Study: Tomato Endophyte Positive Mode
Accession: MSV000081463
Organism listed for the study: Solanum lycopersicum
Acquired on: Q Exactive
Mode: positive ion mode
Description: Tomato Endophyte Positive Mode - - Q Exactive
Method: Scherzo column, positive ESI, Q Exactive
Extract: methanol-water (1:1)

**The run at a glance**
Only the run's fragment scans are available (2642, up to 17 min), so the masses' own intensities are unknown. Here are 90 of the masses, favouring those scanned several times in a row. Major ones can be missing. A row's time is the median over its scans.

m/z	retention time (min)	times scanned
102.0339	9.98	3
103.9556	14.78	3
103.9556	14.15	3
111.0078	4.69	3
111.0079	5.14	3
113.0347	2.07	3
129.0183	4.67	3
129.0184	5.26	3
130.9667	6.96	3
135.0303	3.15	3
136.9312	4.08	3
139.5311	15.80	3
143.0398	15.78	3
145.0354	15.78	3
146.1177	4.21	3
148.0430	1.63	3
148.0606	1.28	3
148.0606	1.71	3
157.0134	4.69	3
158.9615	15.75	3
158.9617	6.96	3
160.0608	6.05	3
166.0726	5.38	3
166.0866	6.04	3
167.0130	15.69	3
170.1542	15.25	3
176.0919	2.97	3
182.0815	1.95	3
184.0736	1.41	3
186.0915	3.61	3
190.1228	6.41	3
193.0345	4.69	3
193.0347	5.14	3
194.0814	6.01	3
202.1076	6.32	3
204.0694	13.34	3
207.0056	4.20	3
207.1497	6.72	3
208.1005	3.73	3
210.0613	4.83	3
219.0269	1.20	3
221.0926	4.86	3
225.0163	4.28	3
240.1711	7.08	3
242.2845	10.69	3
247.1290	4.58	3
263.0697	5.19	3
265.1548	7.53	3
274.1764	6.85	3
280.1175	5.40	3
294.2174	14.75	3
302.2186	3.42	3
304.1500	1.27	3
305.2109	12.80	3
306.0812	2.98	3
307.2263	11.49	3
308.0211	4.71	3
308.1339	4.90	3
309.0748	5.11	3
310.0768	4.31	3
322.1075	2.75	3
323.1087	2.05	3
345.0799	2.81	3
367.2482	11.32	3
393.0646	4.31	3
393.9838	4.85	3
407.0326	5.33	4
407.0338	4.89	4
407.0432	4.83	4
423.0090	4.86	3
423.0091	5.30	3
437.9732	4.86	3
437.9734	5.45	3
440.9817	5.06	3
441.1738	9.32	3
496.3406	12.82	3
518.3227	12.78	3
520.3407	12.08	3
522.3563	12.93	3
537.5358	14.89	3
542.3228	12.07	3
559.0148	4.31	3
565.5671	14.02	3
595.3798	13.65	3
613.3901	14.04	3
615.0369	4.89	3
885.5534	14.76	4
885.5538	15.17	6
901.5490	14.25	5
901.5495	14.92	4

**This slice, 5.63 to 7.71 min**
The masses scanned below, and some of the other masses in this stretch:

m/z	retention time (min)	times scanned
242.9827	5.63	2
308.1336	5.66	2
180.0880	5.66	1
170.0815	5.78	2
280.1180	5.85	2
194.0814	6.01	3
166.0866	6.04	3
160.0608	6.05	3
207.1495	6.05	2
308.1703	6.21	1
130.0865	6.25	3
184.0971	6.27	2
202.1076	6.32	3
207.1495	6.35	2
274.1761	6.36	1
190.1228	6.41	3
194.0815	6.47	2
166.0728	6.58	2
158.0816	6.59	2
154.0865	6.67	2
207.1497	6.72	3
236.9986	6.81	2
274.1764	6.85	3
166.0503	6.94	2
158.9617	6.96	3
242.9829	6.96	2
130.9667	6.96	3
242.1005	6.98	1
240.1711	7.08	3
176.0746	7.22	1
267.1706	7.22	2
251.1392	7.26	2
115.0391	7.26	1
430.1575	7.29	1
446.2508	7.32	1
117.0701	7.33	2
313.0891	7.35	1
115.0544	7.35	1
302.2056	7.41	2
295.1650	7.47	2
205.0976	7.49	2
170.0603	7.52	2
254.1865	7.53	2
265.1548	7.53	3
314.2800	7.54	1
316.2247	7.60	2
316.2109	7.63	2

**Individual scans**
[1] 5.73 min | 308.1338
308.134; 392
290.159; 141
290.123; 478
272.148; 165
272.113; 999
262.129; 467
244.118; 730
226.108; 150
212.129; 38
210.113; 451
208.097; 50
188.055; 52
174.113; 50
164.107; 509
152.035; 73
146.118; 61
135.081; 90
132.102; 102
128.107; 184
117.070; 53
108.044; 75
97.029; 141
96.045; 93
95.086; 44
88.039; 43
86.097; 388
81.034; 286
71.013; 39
Ion C12H22NO8+, likely [M+H]+ of C12H21NO8; structure open. (p = 0.87). Likely class: Carboxylic acids and derivatives.
Peak assignments:
- 308.134 C12H22NO8+ (precursor)
- 290.123 C12H20NO7+ (H2O lost)
- 272.113 C12H18NO6+ (2 H2O lost)
- 262.129 C11H20NO6+ (CH2O2 lost)
- 244.118 C11H18NO5+ (CH2O2 + H2O lost)
- 226.108 C11H16NO4+
- 210.113 C11H16NO3+
- 208.097 C11H14NO3+
- 188.055 C7H10NO5+
- 174.113 C8H16NO3+
- 164.107 C10H14NO+
- 152.035 C7H6NO3+
- 146.118 C7H16NO2+
- 135.081 C9H11O+
- 132.102 C6H14NO2+
- 128.107 C7H14NO+
- 117.070 C9H9+
- 108.044 C6H6NO+
- 97.029 C5H5O2+
- 96.045 C5H6NO+
- 95.086 C7H11+
- 88.039 C3H6NO2+
- 86.097 C5H12N+
- 81.034 C5H5O+
Possible structures for C12H21NO8 [M+H]+ (probability):
- CC(C)CC(NC(=O)C(O)C(O)C(O)C(O)C=O)C(=O)O (in silico): 0.11
- CC(C)CC(NC(=O)C1OC(O)C(O)C(O)C1O)C(=O)O (in silico): 0.05
- none of these: 0.84

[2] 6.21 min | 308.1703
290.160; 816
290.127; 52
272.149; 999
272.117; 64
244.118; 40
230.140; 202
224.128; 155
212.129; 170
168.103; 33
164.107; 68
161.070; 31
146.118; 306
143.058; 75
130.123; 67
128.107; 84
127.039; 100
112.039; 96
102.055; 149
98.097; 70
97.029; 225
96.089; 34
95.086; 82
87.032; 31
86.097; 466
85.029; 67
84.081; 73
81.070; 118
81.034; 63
Ion C13H26NO7+, likely [M+H]+ of C13H25NO7; structure open. (p = 0.92).
Peak assignments:
- 290.160 C13H24NO6+ (H2O lost)
- 272.149 C13H22NO5+ (2 H2O lost)
- 230.140 C11H20NO4+ (C2H6O3 lost)
- 224.128 C12H18NO3+
- 212.129 C11H18NO3+
- 164.107 C10H14NO+
- 146.118 C7H16NO2+
- 130.123 C7H16NO+
- 128.107 C7H14NO+
- 127.039 C6H7O3+
- 112.039 C5H6NO2+
- 102.055 C4H8NO2+
- 98.097 C6H12N+
- 97.029 C5H5O2+
- 95.086 C7H11+
- 86.097 C5H12N+
- 85.029 C4H5O2+
- 84.081 C5H10N+
- 81.070 C6H9+
- 81.034 C5H5O+

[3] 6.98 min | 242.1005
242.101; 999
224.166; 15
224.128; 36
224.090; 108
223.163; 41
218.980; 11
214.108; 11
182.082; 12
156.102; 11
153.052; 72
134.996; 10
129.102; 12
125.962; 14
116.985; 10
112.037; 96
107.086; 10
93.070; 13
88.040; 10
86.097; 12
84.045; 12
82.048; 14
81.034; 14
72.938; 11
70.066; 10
Likely pantothenic acid, CC(C)(CO)C(O)C(=O)NCCC(=O)O or a close isomer (C9H17NO5, [M+Na]+). (p = 0.83).
Peak assignments:
- 242.101 C9H17NNaO5+ (precursor)
- 224.090 C9H15NNaO4+ (H2O lost)
- 182.082 C9H12NO3+
- 156.102 C8H14NO2+ (CH3NaO3 lost)
- 153.052 C6H10NaO3+ (C3H7NO2 lost)
- 112.037 C3H7NNaO2+
- 107.086 C8H11+
- 93.070 C7H9+
- 88.040 C3H6NO2+
- 86.097 C5H12N+
- 84.045 C4H6NO+
- 81.034 C5H5O+
- 70.066 C4H8N+
Possible structures for C9H17NO5 [M+Na]+ (probability):
- pantothenic acid, CC(C)(CO)C(O)C(=O)NCCC(=O)O: 0.42
- none of these: 0.58

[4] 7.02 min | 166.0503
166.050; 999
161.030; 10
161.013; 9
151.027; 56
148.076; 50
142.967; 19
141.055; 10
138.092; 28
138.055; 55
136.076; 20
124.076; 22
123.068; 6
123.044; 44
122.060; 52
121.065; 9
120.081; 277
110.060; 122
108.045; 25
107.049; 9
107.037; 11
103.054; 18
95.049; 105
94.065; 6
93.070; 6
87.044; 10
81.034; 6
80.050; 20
Ion C8H8NO3+, likely [M+H]+ of C8H7NO3; structure open. (p = 0.87).
Peak assignments:
- 166.050 C8H8NO3+ (precursor)
- 151.027 C7H5NO3+•
- 138.055 C7H8NO2+ (CO lost)
- 123.044 C7H7O2+ (HNCO lost)
- 122.060 C7H8NO+ (CO2 lost)
- 110.060 C6H8NO+ (C2O2 lost)
- 108.045 C6H6NO+ (C2H2O2 lost)
- 95.049 C6H7O+ (C2HNO2 lost)
- 80.050 C5H6N+ (C3H2O3 lost)
Possible structures for C8H7NO3 [M+H]+ (probability):
- Coixol, COc1ccc2nc(O)oc2c1: 0.45
- 5-methoxy-3H-1,3-benzoxazol-2-one, COc1ccc2oc(=O)[nH]c2c1: 0.11
- none of these: 0.44

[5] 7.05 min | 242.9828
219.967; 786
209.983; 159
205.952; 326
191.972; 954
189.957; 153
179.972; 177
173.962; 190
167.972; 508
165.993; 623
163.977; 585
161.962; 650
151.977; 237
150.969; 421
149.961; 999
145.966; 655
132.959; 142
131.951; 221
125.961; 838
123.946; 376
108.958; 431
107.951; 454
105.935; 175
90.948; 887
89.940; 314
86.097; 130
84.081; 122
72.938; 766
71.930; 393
Likely inorganic or metal-containing ion. (p = 0.80)

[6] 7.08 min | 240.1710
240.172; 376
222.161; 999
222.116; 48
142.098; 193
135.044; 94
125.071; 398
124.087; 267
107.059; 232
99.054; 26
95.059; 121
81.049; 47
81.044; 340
Likely CCCCCC(=O)NC(CO)Cc1cnc[nH]1 (C12H21N3O2, [M+H]+). (p = 0.73).
Peak assignments:
- 240.172 C12H22N3O2+ (precursor)
- 222.161 C12H20N3O+ (H2O lost)
- 142.098 C6H12N3O+ (*NC(CO)Cc1cnc[nH]1)
- 125.071 C6H9N2O+ (*C(CO)Cc1cnc[nH]1)
- 124.087 C6H10N3+
Possible structures for C12H21N3O2 [M+H]+ (probability):
- CCCCCC(=O)NC(CO)Cc1cnc[nH]1: 0.73
- none of these: 0.27

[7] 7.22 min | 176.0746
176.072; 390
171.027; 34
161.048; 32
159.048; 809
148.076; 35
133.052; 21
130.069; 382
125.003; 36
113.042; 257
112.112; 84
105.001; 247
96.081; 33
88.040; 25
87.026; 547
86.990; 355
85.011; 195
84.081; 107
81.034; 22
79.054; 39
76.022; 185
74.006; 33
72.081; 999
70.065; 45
Ion C7H14NO2S+, likely [M+H]+ of C7H13NO2S; structure open. (p = 0.98).
Peak assignments:
- 176.072 C7H14NO2S+ (precursor)
- 159.048 C7H11O2S+ (NH3 lost)
- 130.069 C6H12NS+ (CH2O2 lost)
- 113.042 C6H9S+ (CH5NO2 lost)
- 112.112 C7H14N+ (O2S lost)
- 105.001 C3H5O2S+ (C4H9N lost)
- 87.026 C4H7S+ (C3H7NO2 lost)
- 86.990 C3H3OS+ (C4H11NO lost)
- 85.011 C4H5S+ (C3H9NO2 lost)
- 84.081 C5H10N+ (C2H4O2S lost)
- 76.022 C2H6NS+
- 72.081 C4H10N+
- 70.065 C4H8N+
Possible structures for C7H13NO2S [M+H]+ (probability):
- 2-propyl-1,3-thiazolidine-4-carboxylic acid, CCCC1NC(C(=O)O)CS1: 0.42
- 2-propan-2-yl-1,3-thiazolidine-4-carboxylic acid, CC(C)C1NC(C(=O)O)CS1: 0.15
- none of these: 0.43

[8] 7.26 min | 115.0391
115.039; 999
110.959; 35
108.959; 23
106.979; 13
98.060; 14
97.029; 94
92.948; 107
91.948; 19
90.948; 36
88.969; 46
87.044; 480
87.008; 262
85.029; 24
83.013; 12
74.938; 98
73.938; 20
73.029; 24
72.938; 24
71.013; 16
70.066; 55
Mass differences fit H2O to 97.029, CO to 87.044, C2H4 to 87.008. Low-mass fragments fit 97.029 C5H5O2+, 87.044 C4H7O2+, 87.008 C3H3O3+.

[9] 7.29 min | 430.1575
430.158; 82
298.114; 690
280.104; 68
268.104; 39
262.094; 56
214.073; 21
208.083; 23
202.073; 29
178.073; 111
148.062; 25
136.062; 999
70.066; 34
Ion C16H24N5O9+, likely [M+H]+ of C16H23N5O9; structure open. (p = 0.99).
Peak assignments:
- 430.158 C16H24N5O9+ (precursor)
- 178.073 C7H8N5O+
- 136.062 C5H6N5+
Possible structures for C16H23N5O9 [M+H]+ (probability):
- OCC1OC(Nc2ncnc3c2ncn3C2OC(CO)C(O)C2O)C(O)C(O)C1O (in silico): 0.10
- N=C1N=CN=C2N(C3OC(CO)C(O)C3O)C=NC12C1OC(CO)C(O)C(O)C1O: 0.07
- O=C(CNc1ncnc2c1ncn2C1OC(CO)C(O)C1O)C(O)C(O)C(O)CO (in silico): 0.03
- none of these: 0.80

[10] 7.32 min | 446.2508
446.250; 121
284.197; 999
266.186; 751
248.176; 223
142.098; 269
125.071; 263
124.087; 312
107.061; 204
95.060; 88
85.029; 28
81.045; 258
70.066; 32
Ion C20H36N3O8+, likely [M+H]+ of C20H35N3O8; structure open. (p = 0.79).
Peak assignments:
- 446.250 C20H36N3O8+ (precursor)
- 284.197 C14H26N3O3+
- 266.186 C14H24N3O2+
- 248.176 C14H22N3O+
- 142.098 C6H12N3O+
- 125.071 C6H9N2O+
- 124.087 C6H10N3+
- 107.061 C6H7N2+
- 95.060 C5H7N2+
- 81.045 C4H5N2+

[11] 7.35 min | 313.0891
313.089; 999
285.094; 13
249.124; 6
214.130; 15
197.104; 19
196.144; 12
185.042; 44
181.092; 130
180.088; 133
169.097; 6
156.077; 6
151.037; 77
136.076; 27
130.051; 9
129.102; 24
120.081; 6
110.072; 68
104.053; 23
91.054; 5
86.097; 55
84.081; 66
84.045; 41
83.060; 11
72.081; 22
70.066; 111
Mass differences fit C6H10O5 to 151.037. Low-mass fragments fit 110.072 C5H8N3+, 86.097 C5H12N+, 84.081 C5H10N+, 84.045 C4H6NO+, 83.060 C4H7N2+, 72.081 C4H10N+, 70.066 C4H8N+. Possible markers: 110.072 (histidine immonium), 86.097 (leucine or isoleucine immonium), 84.081 (lysine or pipecolate immonium).

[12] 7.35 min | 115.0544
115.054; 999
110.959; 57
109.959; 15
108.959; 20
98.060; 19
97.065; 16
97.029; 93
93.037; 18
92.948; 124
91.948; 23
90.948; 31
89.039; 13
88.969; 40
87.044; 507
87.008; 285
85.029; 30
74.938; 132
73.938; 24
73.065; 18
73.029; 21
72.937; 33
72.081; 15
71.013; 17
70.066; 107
Not annotated.

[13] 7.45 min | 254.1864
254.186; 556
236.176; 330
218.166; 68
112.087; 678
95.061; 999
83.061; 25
Composition C13H24N3O2+; not identified further. (p = 1.00).
Peak assignments:
- 254.186 C13H24N3O2+ (precursor)
- 236.176 C13H22N3O+ (H2O lost)
- 218.166 C13H20N3+ (2 H2O lost)
- 112.087 C5H10N3+
- 95.061 C5H7N2+

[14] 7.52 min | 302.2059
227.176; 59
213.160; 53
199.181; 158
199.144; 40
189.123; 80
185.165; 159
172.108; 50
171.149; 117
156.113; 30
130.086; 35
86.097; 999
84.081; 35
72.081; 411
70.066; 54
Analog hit: H-Leu-Ile-OH | CCC(C)C(NC(=O)C(N)CC(C)C)C(=O)O | [M+H]+ | delta +57.0215 | +C2H3NO. Ion C14H28N3O4+, neutral C14H27N3O4. Treat the relationship as a lead only.
Peak assignments:
- 199.181 C11H23N2O+
- 189.123 C8H17N2O3+
- 185.165 C10H21N2O+
- 86.097 C5H12N+
- 84.081 C5H10N+
- 72.081 C4H10N+
- 70.066 C4H8N+

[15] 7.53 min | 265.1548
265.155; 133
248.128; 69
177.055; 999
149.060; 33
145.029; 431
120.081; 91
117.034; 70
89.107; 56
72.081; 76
[M+H]+ of Feruloylputrescine (C14H20N2O3); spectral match. COc1cc(C=CC(=O)NCCCCN)ccc1O.
Peak assignments:
- 265.155 C14H21N2O3+ (precursor)
- 248.128 C14H18NO3+ (NH3 lost)
- 177.055 C10H9O3+ feruloyl acylium
- 145.029 C9H5O2+
- 117.034 C8H5O+
- 89.107 C4H13N2+ (*NCCCCN)
- 72.081 C4H10N+ (*CCCCN)

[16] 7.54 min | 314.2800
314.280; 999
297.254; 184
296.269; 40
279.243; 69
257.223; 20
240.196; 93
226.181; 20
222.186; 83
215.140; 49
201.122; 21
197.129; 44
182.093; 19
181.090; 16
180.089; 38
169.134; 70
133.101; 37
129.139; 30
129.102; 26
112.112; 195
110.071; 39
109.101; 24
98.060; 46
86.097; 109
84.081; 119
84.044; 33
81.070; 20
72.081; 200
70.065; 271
Ion C17H36N3O2+, likely [M+H]+ of C17H35N3O2; structure open. (p = 0.78).
Peak assignments:
- 314.280 C17H36N3O2+ (precursor)
- 297.254 C17H33N2O2+ (NH3 lost)
- 296.269 C17H34N3O+ (H2O lost)
- 279.243 C17H31N2O+ (H2O + NH3 lost)
- 257.223 C14H29N2O2+ (C3H7N lost)
- 240.196 C14H26NO2+ (C3H10N2 lost)
- 226.181 C13H24NO2+ (C4H12N2 lost)
- 222.186 C14H24NO+
- 169.134 C9H17N2O+
- 133.101 C10H13+
- 129.139 C7H17N2+
- 129.102 C6H13N2O+
- 112.112 C7H14N+
- 110.071 C5H8N3+
- 109.101 C8H13+
- 98.060 C5H8NO+
- 86.097 C5H12N+
- 84.081 C5H10N+
- 84.044 C4H6NO+
- 81.070 C6H9+
- 72.081 C4H10N+
- 70.065 C4H8N+

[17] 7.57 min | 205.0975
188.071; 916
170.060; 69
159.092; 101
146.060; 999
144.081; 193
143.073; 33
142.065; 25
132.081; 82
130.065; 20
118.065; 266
Level 2: Tryptophan | C11H12N2O2 | [M+H]+ | NC(Cc1c[nH]c2ccccc12)C(=O)O Alternative with the same formula: O=C(O)CNCc1c[nH]c2ccccc12.
Peak assignments:
- 188.071 C11H10NO2+ (NH3 lost)
- 170.060 C11H8NO+ (H2O + NH3 lost)
- 159.092 C10H11N2+ (CH2O2 lost)
- 146.060 C9H8NO+ (C2H5NO lost)
- 144.081 C10H10N+ (CH3NO2 lost)
- 142.065 C10H8N+ (CH5NO2 lost)
- 132.081 C9H10N+ (C2H3NO2 lost)
- 130.065 C9H8N+ (C2H5NO2 lost)
- 118.065 C8H8N+ (C3H5NO2 lost)

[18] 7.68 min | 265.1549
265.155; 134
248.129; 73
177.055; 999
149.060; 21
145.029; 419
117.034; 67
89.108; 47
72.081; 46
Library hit: Feruloylputrescine; C14H20N2O3; [M+H]+; COc1cc(C=CC(=O)NCCCCN)ccc1O.
Peak assignments:
- 265.155 C14H21N2O3+ (precursor)
- 248.129 C14H18NO3+ (NH3 lost)
- 177.055 C10H9O3+ feruloyl acylium
- 145.029 C9H5O2+
- 117.034 C8H5O+
- 89.108 C4H13N2+ (*NCCCCN)
- 72.081 C4H10N+ (*CCCCN)

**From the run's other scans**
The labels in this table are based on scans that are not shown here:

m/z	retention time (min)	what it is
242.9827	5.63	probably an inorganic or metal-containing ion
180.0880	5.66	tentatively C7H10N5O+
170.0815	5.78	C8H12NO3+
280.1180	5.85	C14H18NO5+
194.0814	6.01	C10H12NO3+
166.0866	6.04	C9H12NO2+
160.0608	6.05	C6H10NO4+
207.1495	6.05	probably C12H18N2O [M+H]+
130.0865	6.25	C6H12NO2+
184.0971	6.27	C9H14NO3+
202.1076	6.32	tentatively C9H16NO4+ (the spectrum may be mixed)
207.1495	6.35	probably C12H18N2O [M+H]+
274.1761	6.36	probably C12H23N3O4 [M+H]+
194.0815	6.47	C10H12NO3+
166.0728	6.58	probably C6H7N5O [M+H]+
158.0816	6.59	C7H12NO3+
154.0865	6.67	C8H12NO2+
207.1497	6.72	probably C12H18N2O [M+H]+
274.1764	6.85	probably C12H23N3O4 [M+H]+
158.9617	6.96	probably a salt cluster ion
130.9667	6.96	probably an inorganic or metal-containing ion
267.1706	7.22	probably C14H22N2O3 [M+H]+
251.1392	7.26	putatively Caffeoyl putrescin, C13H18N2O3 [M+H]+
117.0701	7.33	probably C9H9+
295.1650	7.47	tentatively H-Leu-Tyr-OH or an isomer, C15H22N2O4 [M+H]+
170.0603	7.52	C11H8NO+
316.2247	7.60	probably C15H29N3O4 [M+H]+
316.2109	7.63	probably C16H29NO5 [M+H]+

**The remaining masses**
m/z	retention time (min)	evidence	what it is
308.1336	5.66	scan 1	probably C12H21NO8 [M+H]+
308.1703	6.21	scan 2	probably C13H25NO7 [M+H]+
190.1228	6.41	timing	probably [M+H-NH3]+ of the molecule that gives 207.1495 (C12H18N2O)
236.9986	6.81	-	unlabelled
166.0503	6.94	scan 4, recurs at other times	probably C8H7NO3 [M+H]+ (perhaps background, or a peak's tail)
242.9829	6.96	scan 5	probably an inorganic or metal-containing ion
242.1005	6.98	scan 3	likely pantothenic acid or an isomer, C9H17NO5 [M+Na]+
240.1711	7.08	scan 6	likely CCCCCC(=O)NC(CO)Cc1cnc[nH]1, C12H21N3O2 [M+H]+
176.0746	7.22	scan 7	probably C7H13NO2S [M+H]+
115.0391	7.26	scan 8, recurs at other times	unlabelled (perhaps background, or a peak's tail)
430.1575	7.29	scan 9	probably C16H23N5O9 [M+H]+
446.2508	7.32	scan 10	probably C20H35N3O8 [M+H]+
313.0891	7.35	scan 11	unlabelled
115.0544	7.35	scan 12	unlabelled
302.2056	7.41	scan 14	probably C14H27N3O4 [M+H]+
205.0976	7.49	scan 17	putatively Tryptophan or an isomer, C11H12N2O2 [M+H]+
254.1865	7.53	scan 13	C13H24N3O2+
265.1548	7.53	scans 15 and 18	putatively Feruloylputrescine, C14H20N2O3 [M+H]+
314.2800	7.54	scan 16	probably C17H35N3O2 [M+H]+

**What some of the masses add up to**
- At 6.35 min, 2 masses probably come from one molecule, C12H18N2O: 207.1495 [M+H]+ and 190.1228 [M+H-NH3]+.